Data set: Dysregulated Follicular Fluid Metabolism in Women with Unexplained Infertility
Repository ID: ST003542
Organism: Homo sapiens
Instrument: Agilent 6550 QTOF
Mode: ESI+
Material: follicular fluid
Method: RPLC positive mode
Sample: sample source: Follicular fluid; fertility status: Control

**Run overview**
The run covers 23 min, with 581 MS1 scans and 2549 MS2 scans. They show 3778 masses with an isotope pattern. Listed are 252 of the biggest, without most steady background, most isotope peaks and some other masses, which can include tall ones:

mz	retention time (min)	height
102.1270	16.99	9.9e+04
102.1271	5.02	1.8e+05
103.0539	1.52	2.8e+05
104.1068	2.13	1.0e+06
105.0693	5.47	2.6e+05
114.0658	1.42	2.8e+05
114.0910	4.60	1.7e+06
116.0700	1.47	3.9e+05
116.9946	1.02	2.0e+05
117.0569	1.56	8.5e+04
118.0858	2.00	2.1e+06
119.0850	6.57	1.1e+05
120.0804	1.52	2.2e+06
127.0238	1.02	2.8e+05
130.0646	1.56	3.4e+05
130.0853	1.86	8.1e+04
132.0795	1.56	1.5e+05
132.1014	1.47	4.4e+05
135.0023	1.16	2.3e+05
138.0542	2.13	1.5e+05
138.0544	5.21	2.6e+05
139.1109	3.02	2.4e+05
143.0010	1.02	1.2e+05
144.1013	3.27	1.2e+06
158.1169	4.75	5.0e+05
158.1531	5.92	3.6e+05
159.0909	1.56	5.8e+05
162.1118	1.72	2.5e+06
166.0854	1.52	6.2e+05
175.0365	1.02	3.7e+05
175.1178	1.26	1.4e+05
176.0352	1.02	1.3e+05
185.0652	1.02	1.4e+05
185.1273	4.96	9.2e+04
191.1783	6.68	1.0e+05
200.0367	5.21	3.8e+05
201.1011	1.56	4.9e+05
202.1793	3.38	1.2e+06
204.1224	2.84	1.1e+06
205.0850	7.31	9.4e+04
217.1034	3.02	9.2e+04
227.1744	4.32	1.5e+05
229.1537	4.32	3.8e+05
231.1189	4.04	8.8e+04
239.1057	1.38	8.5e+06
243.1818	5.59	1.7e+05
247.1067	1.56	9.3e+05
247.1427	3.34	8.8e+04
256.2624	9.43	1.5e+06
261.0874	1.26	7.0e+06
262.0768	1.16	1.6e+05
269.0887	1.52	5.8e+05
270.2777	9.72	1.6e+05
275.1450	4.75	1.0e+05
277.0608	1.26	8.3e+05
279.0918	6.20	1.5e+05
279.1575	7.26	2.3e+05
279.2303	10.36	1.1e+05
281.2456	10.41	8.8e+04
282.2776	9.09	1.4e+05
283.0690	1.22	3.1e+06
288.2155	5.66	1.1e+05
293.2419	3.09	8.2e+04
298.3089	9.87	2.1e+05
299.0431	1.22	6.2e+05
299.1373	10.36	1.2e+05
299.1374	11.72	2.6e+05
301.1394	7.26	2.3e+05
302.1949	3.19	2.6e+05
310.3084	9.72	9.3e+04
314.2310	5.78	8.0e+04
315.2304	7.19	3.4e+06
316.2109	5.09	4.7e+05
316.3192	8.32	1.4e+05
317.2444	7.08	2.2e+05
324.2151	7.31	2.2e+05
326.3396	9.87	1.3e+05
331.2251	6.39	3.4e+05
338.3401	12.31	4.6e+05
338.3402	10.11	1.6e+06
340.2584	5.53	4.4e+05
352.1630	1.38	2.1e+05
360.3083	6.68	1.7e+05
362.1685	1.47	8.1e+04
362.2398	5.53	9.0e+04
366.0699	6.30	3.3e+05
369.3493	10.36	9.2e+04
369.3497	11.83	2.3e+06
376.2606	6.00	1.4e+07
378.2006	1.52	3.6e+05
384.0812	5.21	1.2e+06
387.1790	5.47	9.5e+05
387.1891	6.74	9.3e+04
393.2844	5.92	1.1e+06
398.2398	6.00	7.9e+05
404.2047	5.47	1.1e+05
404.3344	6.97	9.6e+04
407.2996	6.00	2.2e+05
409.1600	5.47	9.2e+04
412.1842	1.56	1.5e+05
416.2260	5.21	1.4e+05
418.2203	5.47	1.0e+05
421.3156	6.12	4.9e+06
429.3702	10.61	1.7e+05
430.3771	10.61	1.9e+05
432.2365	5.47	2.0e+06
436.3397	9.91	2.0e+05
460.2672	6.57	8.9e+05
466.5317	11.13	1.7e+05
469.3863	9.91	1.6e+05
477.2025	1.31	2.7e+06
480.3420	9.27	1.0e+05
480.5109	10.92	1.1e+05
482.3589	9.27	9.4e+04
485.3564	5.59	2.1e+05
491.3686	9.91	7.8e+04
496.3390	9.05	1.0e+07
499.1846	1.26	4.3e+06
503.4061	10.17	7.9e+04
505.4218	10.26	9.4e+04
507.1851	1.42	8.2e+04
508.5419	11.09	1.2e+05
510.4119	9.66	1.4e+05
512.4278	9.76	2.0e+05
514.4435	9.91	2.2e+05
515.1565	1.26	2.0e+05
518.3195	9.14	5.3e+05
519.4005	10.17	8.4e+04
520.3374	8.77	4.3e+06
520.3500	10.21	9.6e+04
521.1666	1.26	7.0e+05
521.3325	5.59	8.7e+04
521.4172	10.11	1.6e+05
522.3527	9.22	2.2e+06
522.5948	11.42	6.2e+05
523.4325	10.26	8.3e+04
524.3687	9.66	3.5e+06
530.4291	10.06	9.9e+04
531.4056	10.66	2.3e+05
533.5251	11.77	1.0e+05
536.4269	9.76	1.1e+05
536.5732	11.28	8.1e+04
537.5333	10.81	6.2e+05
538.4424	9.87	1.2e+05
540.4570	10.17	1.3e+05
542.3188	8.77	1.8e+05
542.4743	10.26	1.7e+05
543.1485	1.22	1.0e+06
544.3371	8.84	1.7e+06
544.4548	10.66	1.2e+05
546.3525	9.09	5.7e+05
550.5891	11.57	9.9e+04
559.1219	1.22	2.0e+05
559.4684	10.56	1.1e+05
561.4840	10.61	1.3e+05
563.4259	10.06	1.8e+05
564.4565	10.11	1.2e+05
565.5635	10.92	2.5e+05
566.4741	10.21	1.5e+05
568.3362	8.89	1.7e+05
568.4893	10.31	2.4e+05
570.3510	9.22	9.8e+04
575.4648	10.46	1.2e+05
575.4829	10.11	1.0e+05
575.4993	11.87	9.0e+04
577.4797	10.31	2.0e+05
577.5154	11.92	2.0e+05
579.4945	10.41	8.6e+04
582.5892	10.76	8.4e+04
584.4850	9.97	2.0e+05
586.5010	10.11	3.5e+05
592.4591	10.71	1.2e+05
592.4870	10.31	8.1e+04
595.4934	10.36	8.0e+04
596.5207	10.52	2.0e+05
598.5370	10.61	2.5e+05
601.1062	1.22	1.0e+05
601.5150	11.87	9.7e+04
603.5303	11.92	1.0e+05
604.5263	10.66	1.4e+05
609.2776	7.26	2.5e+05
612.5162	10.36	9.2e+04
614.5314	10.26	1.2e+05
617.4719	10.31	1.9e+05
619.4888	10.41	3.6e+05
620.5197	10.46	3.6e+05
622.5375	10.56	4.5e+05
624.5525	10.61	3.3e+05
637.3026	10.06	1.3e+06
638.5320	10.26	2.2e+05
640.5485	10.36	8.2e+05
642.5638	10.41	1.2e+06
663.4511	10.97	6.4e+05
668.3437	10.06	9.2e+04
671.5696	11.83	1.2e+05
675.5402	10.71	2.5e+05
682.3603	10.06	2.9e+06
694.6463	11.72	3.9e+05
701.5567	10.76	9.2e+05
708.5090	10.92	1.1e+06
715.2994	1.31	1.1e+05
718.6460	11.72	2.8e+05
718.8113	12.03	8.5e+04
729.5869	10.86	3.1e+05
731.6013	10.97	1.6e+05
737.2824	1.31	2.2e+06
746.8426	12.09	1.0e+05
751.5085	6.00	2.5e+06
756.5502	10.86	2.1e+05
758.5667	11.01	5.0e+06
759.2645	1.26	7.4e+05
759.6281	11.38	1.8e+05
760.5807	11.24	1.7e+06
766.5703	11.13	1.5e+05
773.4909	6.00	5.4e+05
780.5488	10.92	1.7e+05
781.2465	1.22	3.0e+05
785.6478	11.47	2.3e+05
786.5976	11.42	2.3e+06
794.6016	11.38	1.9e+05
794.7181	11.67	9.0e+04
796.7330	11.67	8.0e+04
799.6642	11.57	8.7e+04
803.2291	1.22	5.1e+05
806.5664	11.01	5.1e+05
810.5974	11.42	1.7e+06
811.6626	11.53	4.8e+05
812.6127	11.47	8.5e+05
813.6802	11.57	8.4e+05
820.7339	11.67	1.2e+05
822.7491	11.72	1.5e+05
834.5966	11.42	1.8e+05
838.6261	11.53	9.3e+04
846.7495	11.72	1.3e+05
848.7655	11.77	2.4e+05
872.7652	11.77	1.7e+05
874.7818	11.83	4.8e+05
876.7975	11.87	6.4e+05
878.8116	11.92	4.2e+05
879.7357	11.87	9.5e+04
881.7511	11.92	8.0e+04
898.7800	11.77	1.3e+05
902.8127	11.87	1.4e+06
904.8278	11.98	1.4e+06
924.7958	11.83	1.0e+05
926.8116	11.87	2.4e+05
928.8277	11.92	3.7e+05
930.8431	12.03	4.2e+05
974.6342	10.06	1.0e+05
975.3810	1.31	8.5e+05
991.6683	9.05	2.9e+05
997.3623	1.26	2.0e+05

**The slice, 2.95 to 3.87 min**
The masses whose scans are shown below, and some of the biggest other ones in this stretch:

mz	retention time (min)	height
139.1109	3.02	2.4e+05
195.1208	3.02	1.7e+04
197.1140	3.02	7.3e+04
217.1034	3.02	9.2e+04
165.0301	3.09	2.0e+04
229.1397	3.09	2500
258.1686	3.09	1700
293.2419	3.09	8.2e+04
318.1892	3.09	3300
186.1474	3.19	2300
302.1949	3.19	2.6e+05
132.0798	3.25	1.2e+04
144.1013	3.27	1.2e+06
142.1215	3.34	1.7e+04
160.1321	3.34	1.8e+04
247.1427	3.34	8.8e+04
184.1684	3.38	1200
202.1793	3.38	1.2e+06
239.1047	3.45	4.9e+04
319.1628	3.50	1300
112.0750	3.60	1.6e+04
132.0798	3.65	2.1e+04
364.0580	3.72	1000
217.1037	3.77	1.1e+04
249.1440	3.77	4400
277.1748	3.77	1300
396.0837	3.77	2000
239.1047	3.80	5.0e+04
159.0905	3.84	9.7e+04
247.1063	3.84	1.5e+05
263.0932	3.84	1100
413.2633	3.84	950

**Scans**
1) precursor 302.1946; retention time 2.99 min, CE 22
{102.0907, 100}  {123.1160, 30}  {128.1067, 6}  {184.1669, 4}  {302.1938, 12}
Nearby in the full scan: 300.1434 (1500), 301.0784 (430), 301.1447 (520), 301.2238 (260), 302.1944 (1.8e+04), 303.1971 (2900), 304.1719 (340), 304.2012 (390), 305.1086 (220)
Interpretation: C15H28NO5+; most likely C15H27NO5 as [M+H]+. No structure assigned. (p = 0.98).
Structure candidates for C15H27NO5 [M+H]+, most likely first: CC1(C)CC(OC(=O)CCC(=O)O)CC(C)(C)N1CCO: 58% | CC1(C)CC(O)CC(C)(C)N1CCOC(=O)CCC(=O)O: 5% | CCON1C(C)(C)CC(OC(=O)CCC(=O)O)CC1(C)C: 4% | CC(O)N1C(C)(C)CC(OC(=O)CCC(=O)O)CC1(C)C: 3% | not listed: 30%
Assigned peaks: 302.1938 precursor | 128.1067 C7H14NO+ | 123.1160 C9H15+ | 102.0907 C5H12NO+

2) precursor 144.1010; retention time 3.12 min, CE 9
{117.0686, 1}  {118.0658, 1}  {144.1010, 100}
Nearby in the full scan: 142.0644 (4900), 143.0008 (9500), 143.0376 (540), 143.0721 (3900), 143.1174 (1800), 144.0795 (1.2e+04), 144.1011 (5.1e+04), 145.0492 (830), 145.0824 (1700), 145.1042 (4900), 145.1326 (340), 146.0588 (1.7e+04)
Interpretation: The ion is C7H14NO2+. This scan alone may not settle the call.

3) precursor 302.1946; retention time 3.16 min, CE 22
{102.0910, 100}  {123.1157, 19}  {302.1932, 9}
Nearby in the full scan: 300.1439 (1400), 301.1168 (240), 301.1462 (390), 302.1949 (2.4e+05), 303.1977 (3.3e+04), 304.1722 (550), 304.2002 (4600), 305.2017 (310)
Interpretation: C15H28NO5+; most likely C15H27NO5 as [M+H]+. No structure assigned. (p = 0.99).
Structure candidates for C15H27NO5 [M+H]+, most likely first: CC1(C)CC(OC(=O)CCC(=O)O)CC(C)(C)N1CCO: 59% | CC1(C)CC(O)CC(C)(C)N1CCOC(=O)CCC(=O)O: 5% | CCON1C(C)(C)CC(OC(=O)CCC(=O)O)CC1(C)C: 4% | CC(O)N1C(C)(C)CC(OC(=O)CCC(=O)O)CC1(C)C: 3% | not listed: 29%
Assigned peaks: 302.1932 precursor | 123.1157 C9H15+ | 102.0910 C5H12NO+

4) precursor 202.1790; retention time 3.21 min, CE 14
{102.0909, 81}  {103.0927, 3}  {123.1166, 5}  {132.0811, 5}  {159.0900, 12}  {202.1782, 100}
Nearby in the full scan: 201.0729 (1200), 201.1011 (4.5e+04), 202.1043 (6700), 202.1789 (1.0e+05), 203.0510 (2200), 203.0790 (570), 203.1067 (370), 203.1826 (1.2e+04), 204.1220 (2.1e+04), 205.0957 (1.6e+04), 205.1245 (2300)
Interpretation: [M+H]+ of C11H23NO2; best candidate, uncertain: 4-Hydroxy-1-(2-hydroxyethyl)-2,2,6,6-tetramethylpiperidine, CC1(C)CC(O)CC(C)(C)N1CCO. This scan alone may not settle the call. (p = 0.57).
Structure candidates for C11H23NO2 [M+H]+, most likely first: 4-Hydroxy-1-(2-hydroxyethyl)-2,2,6,6-tetramethylpiperidine, CC1(C)CC(O)CC(C)(C)N1CCO: 57% | 1-(2-hydroxyethyl)-2,2,5,6-tetramethylpiperidin-4-ol, CC1C(O)CC(C)(C)N(CCO)C1C: 4% | 1-hydroxy-2,2,6-trimethyl-6-propylpiperidin-4-ol, CCCC1(C)CC(O)CC(C)(C)N1O: 3% | not listed: 36%
Assigned peaks: 202.1782 precursor | 123.1166 C9H15+ | 102.0909 C5H12NO+

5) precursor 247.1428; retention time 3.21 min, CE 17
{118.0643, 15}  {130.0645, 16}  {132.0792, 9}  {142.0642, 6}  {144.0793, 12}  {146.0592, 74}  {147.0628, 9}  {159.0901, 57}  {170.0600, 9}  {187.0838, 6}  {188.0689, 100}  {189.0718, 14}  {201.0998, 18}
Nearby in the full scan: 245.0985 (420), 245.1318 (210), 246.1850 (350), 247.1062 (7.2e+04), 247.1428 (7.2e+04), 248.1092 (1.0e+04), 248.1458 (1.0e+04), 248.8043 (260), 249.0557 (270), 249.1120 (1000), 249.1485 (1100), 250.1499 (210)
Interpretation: The ion is C14H19N2O2+. (p = 1.00).
Assigned peaks: 201.0998 C12H13N2O+ loss of C2H6O | 188.0689 C11H10NO2+ loss of C3H9N | 159.0901 C10H11N2+ loss of C4H8O2 | 146.0592 C9H8NO+ | 144.0793 C10H10N+ | 142.0642 C10H8N+ | 132.0792 C9H10N+ | 130.0645 C9H8N+ | 118.0643 C8H8N+

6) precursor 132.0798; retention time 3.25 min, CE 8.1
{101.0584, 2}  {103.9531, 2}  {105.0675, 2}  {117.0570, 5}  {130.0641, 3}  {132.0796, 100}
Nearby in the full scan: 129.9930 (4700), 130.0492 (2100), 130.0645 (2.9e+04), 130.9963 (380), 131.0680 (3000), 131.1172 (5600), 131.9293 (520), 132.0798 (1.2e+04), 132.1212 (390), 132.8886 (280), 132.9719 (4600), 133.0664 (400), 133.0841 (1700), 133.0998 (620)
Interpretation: The ion is C9H10N+.

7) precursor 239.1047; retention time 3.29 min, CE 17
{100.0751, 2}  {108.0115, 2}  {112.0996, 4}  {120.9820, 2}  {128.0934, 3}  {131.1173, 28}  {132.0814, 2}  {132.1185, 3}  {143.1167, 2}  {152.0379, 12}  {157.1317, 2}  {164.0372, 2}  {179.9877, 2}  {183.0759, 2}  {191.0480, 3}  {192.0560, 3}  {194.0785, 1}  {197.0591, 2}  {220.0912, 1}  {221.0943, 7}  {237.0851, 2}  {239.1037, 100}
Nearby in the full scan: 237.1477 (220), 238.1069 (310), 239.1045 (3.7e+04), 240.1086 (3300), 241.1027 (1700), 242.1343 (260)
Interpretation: Likely 4-(2-Hydroxyethyl)-1-piperazineethanesulfonic acid, O=S(=O)(O)CCN1CCN(CCO)CC1 (C8H18N2O4S, [M+H]+). This scan alone may not settle the call. (p = 0.79).
Structure candidates for C8H18N2O4S [M+H]+, most likely first: 4-(2-Hydroxyethyl)-1-piperazineethanesulfonic acid, O=S(=O)(O)CCN1CCN(CCO)CC1: 79% | not listed: 21%
Assigned peaks: 239.1037 precursor | 221.0943 C8H17N2O3S+ loss of H2O | 164.0372 C5H10NO3S+ loss of C3H9NO | 157.1317 C8H17N2O+ loss of H2O3S | 143.1167 C7H15N2O+ loss of CH4O3S | 131.1173 C6H15N2O+ | 108.0115 C2H6NO2S+ | 100.0751 C5H10NO+

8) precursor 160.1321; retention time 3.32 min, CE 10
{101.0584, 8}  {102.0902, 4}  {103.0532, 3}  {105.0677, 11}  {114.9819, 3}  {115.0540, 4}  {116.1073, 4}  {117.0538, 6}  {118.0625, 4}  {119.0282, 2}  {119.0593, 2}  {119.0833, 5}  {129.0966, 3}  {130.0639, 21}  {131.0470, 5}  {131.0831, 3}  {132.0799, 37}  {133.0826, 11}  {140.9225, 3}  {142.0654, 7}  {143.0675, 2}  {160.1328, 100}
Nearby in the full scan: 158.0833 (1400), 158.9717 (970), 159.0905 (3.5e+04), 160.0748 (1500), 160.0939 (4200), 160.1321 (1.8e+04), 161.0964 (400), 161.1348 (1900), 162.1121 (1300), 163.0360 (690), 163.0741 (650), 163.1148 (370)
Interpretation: Tentative composition C8H18NO2+. This scan alone may not settle the call.

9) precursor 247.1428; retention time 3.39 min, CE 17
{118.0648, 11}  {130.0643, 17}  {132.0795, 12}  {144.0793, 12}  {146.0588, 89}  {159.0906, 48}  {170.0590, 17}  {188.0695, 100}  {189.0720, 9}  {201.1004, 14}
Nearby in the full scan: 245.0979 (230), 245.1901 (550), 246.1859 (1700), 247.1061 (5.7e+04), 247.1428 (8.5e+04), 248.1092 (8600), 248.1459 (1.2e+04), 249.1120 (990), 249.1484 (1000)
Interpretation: The ion is C14H19N2O2+. (p = 1.00). Class: Carboxylic acids and derivatives.
Assigned peaks: 201.1004 C12H13N2O+ loss of C2H6O | 188.0695 C11H10NO2+ loss of C3H9N | 170.0590 C11H8NO+ | 159.0906 C10H11N2+ loss of C4H8O2 | 146.0588 C9H8NO+ | 144.0793 C10H10N+ | 132.0795 C9H10N+ | 130.0643 C9H8N+ | 118.0648 C8H8N+

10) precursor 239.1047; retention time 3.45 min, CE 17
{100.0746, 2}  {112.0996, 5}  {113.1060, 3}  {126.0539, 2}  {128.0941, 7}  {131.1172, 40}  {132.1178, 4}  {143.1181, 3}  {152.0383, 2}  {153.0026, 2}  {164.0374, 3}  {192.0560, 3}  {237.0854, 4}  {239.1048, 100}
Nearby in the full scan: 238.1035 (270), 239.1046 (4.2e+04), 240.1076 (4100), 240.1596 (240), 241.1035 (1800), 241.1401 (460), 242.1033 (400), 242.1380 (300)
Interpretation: Likely 4-(2-Hydroxyethyl)-1-piperazineethanesulfonic acid, O=S(=O)(O)CCN1CCN(CCO)CC1 (C8H18N2O4S, [M+H]+). (p = 0.79). Class: Diazinanes. This scan alone may not settle the call.
Structure candidates for C8H18N2O4S [M+H]+, most likely first: 4-(2-Hydroxyethyl)-1-piperazineethanesulfonic acid, O=S(=O)(O)CCN1CCN(CCO)CC1: 79% | not listed: 21%
Assigned peaks: 239.1048 precursor | 131.1172 C6H15N2O+ | 126.0539 C6H8NO2+ | 113.1060 C6H13N2+ | 100.0746 C5H10NO+

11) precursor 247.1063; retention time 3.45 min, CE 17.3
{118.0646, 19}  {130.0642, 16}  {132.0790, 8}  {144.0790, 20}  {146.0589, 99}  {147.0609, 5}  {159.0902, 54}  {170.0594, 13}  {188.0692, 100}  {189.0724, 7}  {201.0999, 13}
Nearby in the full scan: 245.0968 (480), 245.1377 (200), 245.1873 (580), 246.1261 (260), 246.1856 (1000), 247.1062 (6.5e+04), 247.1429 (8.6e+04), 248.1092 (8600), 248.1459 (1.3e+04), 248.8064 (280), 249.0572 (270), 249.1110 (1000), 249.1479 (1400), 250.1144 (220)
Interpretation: [M+H]+ of N-Acetyltryptophan (C13H14N2O3); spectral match. CC(=O)NC(Cc1c[nH]c2ccccc12)C(=O)O.
Assigned peaks: 201.0999 C12H13N2O+ loss of CH2O2 | 188.0692 C11H10NO2+ loss of C2H5NO | 170.0594 C11H8NO+ loss of C2H7NO2 | 159.0902 C10H11N2+ tryptophan immonium | 146.0589 C9H8NO+ | 144.0790 C10H10N+ | 132.0790 C9H10N+ | 130.0642 C9H8N+ indolylmethyl (quinolinium) | 118.0646 C8H8N+

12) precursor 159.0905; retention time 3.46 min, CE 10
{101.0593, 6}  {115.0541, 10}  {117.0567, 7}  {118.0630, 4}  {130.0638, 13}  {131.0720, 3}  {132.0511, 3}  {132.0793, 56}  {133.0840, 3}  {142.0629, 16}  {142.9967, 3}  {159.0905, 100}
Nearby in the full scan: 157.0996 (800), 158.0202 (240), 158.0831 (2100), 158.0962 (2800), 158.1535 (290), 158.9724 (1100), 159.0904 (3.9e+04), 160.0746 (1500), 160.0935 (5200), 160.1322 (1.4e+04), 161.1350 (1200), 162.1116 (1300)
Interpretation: Tentative composition C10H11N2+. This spectrum alone may not be enough to confirm it. (p = 0.67).
Assigned peaks: 159.0905 precursor | 132.0793 C9H10N+ loss of HCN | 130.0638 C9H8N+ loss of CH3N | 117.0567 C8H7N+• | 115.0541 C9H7+ loss of CH4N2

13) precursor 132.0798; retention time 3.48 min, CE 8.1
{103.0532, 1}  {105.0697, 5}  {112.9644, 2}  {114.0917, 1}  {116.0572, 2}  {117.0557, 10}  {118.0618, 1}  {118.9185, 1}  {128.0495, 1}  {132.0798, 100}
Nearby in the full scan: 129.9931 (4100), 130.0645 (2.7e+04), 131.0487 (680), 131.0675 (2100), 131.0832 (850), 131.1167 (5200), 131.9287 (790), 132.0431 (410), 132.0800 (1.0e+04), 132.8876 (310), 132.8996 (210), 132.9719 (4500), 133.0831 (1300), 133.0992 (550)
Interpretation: The ion is C9H10N+. (p = 1.00).
Assigned peaks: 132.0798 precursor | 117.0557 C8H7N+• | 105.0697 C8H9+ loss of HCN | 103.0532 C8H7+ loss of CH3N

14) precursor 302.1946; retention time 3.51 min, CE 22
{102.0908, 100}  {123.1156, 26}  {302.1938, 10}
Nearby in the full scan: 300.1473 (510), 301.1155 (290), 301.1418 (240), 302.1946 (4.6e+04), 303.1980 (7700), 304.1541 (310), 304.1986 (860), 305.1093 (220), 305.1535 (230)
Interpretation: C15H28NO5+; most likely C15H27NO5 as [M+H]+. No structure assigned. (p = 0.98).
Structure candidates for C15H27NO5 [M+H]+, most likely first: CC1(C)CC(OC(=O)CCC(=O)O)CC(C)(C)N1CCO: 58% | CC1(C)CC(O)CC(C)(C)N1CCOC(=O)CCC(=O)O: 5% | CCON1C(C)(C)CC(OC(=O)CCC(=O)O)CC1(C)C: 4% | CC(O)N1C(C)(C)CC(OC(=O)CCC(=O)O)CC1(C)C: 3% | not listed: 30%
Assigned peaks: 302.1938 precursor | 123.1156 C9H15+ | 102.0908 C5H12NO+

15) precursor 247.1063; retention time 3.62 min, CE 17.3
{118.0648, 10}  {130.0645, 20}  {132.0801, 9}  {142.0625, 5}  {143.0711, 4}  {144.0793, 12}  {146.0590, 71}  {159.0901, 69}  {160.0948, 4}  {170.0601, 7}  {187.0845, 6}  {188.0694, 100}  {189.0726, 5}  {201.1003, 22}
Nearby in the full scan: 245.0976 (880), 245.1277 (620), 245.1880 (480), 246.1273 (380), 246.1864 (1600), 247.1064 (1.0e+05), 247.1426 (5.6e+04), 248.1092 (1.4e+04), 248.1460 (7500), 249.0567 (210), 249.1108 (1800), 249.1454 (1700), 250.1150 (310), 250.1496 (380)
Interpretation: N-Acetyltryptophan, C13H14N2O3, [M+H]+, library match (level 2). SMILES O=C(C)NC(Cc1c[nH]c2ccccc12)C(=O)O Regioisomers cannot be ruled out by MS2.
Assigned peaks: 201.1003 C12H13N2O+ loss of CH2O2 | 188.0694 C11H10NO2+ loss of C2H5NO | 187.0845 C11H11N2O+ loss of C2H4O2 | 159.0901 C10H11N2+ tryptophan immonium | 146.0590 C9H8NO+ | 144.0793 C10H10N+ | 132.0801 C9H10N+ | 130.0645 C9H8N+ indolylmethyl (quinolinium) | 118.0648 C8H8N+

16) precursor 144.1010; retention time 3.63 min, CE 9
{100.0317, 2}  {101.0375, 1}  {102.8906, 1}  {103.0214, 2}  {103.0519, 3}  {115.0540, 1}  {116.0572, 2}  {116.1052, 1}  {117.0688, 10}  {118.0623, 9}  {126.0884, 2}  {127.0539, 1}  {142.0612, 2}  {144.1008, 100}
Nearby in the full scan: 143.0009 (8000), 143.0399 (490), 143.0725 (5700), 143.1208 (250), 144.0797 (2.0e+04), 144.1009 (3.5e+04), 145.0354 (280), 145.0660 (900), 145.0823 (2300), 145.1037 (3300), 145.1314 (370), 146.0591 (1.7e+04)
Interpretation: Tentative composition C7H14NO2+. This scan alone may not settle the call.

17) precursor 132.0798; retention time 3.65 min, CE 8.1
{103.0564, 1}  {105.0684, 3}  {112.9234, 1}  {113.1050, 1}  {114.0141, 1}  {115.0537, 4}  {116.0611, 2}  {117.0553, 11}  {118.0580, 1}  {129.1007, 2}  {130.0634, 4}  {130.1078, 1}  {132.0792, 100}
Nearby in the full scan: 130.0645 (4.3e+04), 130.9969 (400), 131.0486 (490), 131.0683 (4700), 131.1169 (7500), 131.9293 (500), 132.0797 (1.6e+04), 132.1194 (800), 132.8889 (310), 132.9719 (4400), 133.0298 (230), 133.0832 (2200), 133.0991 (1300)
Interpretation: The ion is C9H10N+. This scan alone may not settle the call.

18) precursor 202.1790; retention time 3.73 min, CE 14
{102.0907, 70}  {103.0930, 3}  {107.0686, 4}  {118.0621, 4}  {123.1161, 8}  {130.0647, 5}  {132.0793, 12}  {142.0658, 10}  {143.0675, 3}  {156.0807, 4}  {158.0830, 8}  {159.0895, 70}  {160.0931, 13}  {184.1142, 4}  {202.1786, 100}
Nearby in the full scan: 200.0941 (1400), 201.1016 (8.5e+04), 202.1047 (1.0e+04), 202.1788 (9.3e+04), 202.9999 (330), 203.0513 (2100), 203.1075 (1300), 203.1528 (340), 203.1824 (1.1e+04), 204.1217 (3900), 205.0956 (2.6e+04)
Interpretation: Tentative composition C11H24NO2+.

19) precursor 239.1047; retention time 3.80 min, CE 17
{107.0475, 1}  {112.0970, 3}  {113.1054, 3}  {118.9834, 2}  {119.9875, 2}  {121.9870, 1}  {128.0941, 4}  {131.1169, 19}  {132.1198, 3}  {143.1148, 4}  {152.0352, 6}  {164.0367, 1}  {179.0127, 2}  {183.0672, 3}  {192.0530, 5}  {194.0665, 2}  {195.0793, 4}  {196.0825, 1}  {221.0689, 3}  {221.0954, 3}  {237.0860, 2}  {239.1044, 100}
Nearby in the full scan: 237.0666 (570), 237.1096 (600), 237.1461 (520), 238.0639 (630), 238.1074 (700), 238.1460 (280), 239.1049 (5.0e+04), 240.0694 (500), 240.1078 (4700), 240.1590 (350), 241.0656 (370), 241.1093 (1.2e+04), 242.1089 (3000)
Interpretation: Tentative composition C8H19N2O4S+. This scan alone may not settle the call.

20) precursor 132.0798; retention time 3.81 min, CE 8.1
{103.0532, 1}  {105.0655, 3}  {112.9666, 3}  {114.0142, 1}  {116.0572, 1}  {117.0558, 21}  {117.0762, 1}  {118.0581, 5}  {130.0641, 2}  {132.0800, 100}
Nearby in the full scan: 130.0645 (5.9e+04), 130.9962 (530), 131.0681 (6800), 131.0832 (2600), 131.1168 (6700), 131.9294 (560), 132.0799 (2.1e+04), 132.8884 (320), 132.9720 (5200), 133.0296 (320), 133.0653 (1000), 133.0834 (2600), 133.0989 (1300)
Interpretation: The ion is C9H10N+. May be an in-source fragment. (p = 0.97).
Assigned peaks: 132.0800 precursor | 117.0558 C8H7N+• | 103.0532 C8H7+ loss of CH3N

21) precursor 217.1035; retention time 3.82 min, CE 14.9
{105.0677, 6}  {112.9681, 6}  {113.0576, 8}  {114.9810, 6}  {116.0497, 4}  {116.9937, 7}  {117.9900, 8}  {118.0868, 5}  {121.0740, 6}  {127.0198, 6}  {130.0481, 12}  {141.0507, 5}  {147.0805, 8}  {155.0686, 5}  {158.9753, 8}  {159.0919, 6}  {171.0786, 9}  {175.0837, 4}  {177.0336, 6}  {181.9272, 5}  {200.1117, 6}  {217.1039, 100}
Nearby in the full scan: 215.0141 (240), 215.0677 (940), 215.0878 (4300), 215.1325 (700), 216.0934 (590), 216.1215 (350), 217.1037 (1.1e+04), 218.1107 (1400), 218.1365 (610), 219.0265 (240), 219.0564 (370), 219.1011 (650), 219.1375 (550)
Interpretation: Fragments with one fitting formula: 155.0686 C8H11O3+.

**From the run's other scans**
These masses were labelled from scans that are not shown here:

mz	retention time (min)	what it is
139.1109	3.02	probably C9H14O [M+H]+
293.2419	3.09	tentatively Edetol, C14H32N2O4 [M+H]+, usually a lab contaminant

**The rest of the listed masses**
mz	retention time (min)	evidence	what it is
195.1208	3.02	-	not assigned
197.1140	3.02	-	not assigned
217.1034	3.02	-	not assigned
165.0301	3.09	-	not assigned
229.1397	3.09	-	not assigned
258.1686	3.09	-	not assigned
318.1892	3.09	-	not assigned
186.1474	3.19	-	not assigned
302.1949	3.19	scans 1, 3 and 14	probably C15H27NO5 [M+H]+
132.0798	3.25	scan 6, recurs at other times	probably C9H10N+ (perhaps background, or a peak's tail)
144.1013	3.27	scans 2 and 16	probably C7H14NO2+
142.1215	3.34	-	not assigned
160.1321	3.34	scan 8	tentatively C8H18NO2+
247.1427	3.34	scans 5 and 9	C14H19N2O2+
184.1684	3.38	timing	probably [M+H-H2O]+ of the molecule that gives 202.1793 (C11H23NO2), usually a lab contaminant
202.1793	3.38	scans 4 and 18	tentatively 4-Hydroxy-1-(2-hydroxyethyl)-2,2,6,6-tetramethylpiperidine, C11H23NO2 [M+H]+, usually a lab contaminant
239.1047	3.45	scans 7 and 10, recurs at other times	likely 4-(2-Hydroxyethyl)-1-piperazineethanesulfonic acid, C8H18N2O4S [M+H]+, usually a lab contaminant (perhaps background, or a peak's tail)
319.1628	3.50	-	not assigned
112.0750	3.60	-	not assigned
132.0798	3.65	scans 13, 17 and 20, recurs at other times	C9H10N+ (perhaps background, or a peak's tail)
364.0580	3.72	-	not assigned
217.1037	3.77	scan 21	not assigned
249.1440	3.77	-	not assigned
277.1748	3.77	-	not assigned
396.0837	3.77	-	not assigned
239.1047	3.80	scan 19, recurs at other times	tentatively C8H19N2O4S+ (perhaps background, or a peak's tail)
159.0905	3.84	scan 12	tentatively C10H11N2+
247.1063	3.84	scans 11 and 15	putatively N-Acetyltryptophan, C13H14N2O3 [M+H]+
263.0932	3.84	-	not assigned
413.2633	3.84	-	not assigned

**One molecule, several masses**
- At 3.38 min, 2 masses probably come from one molecule, tentatively 4-Hydroxy-1-(2-hydroxyethyl)-2,2,6,6-tetramethylpiperidine (C11H23NO2), usually a lab contaminant: 202.1793 [M+H]+ and 184.1684 [M+H-H2O]+.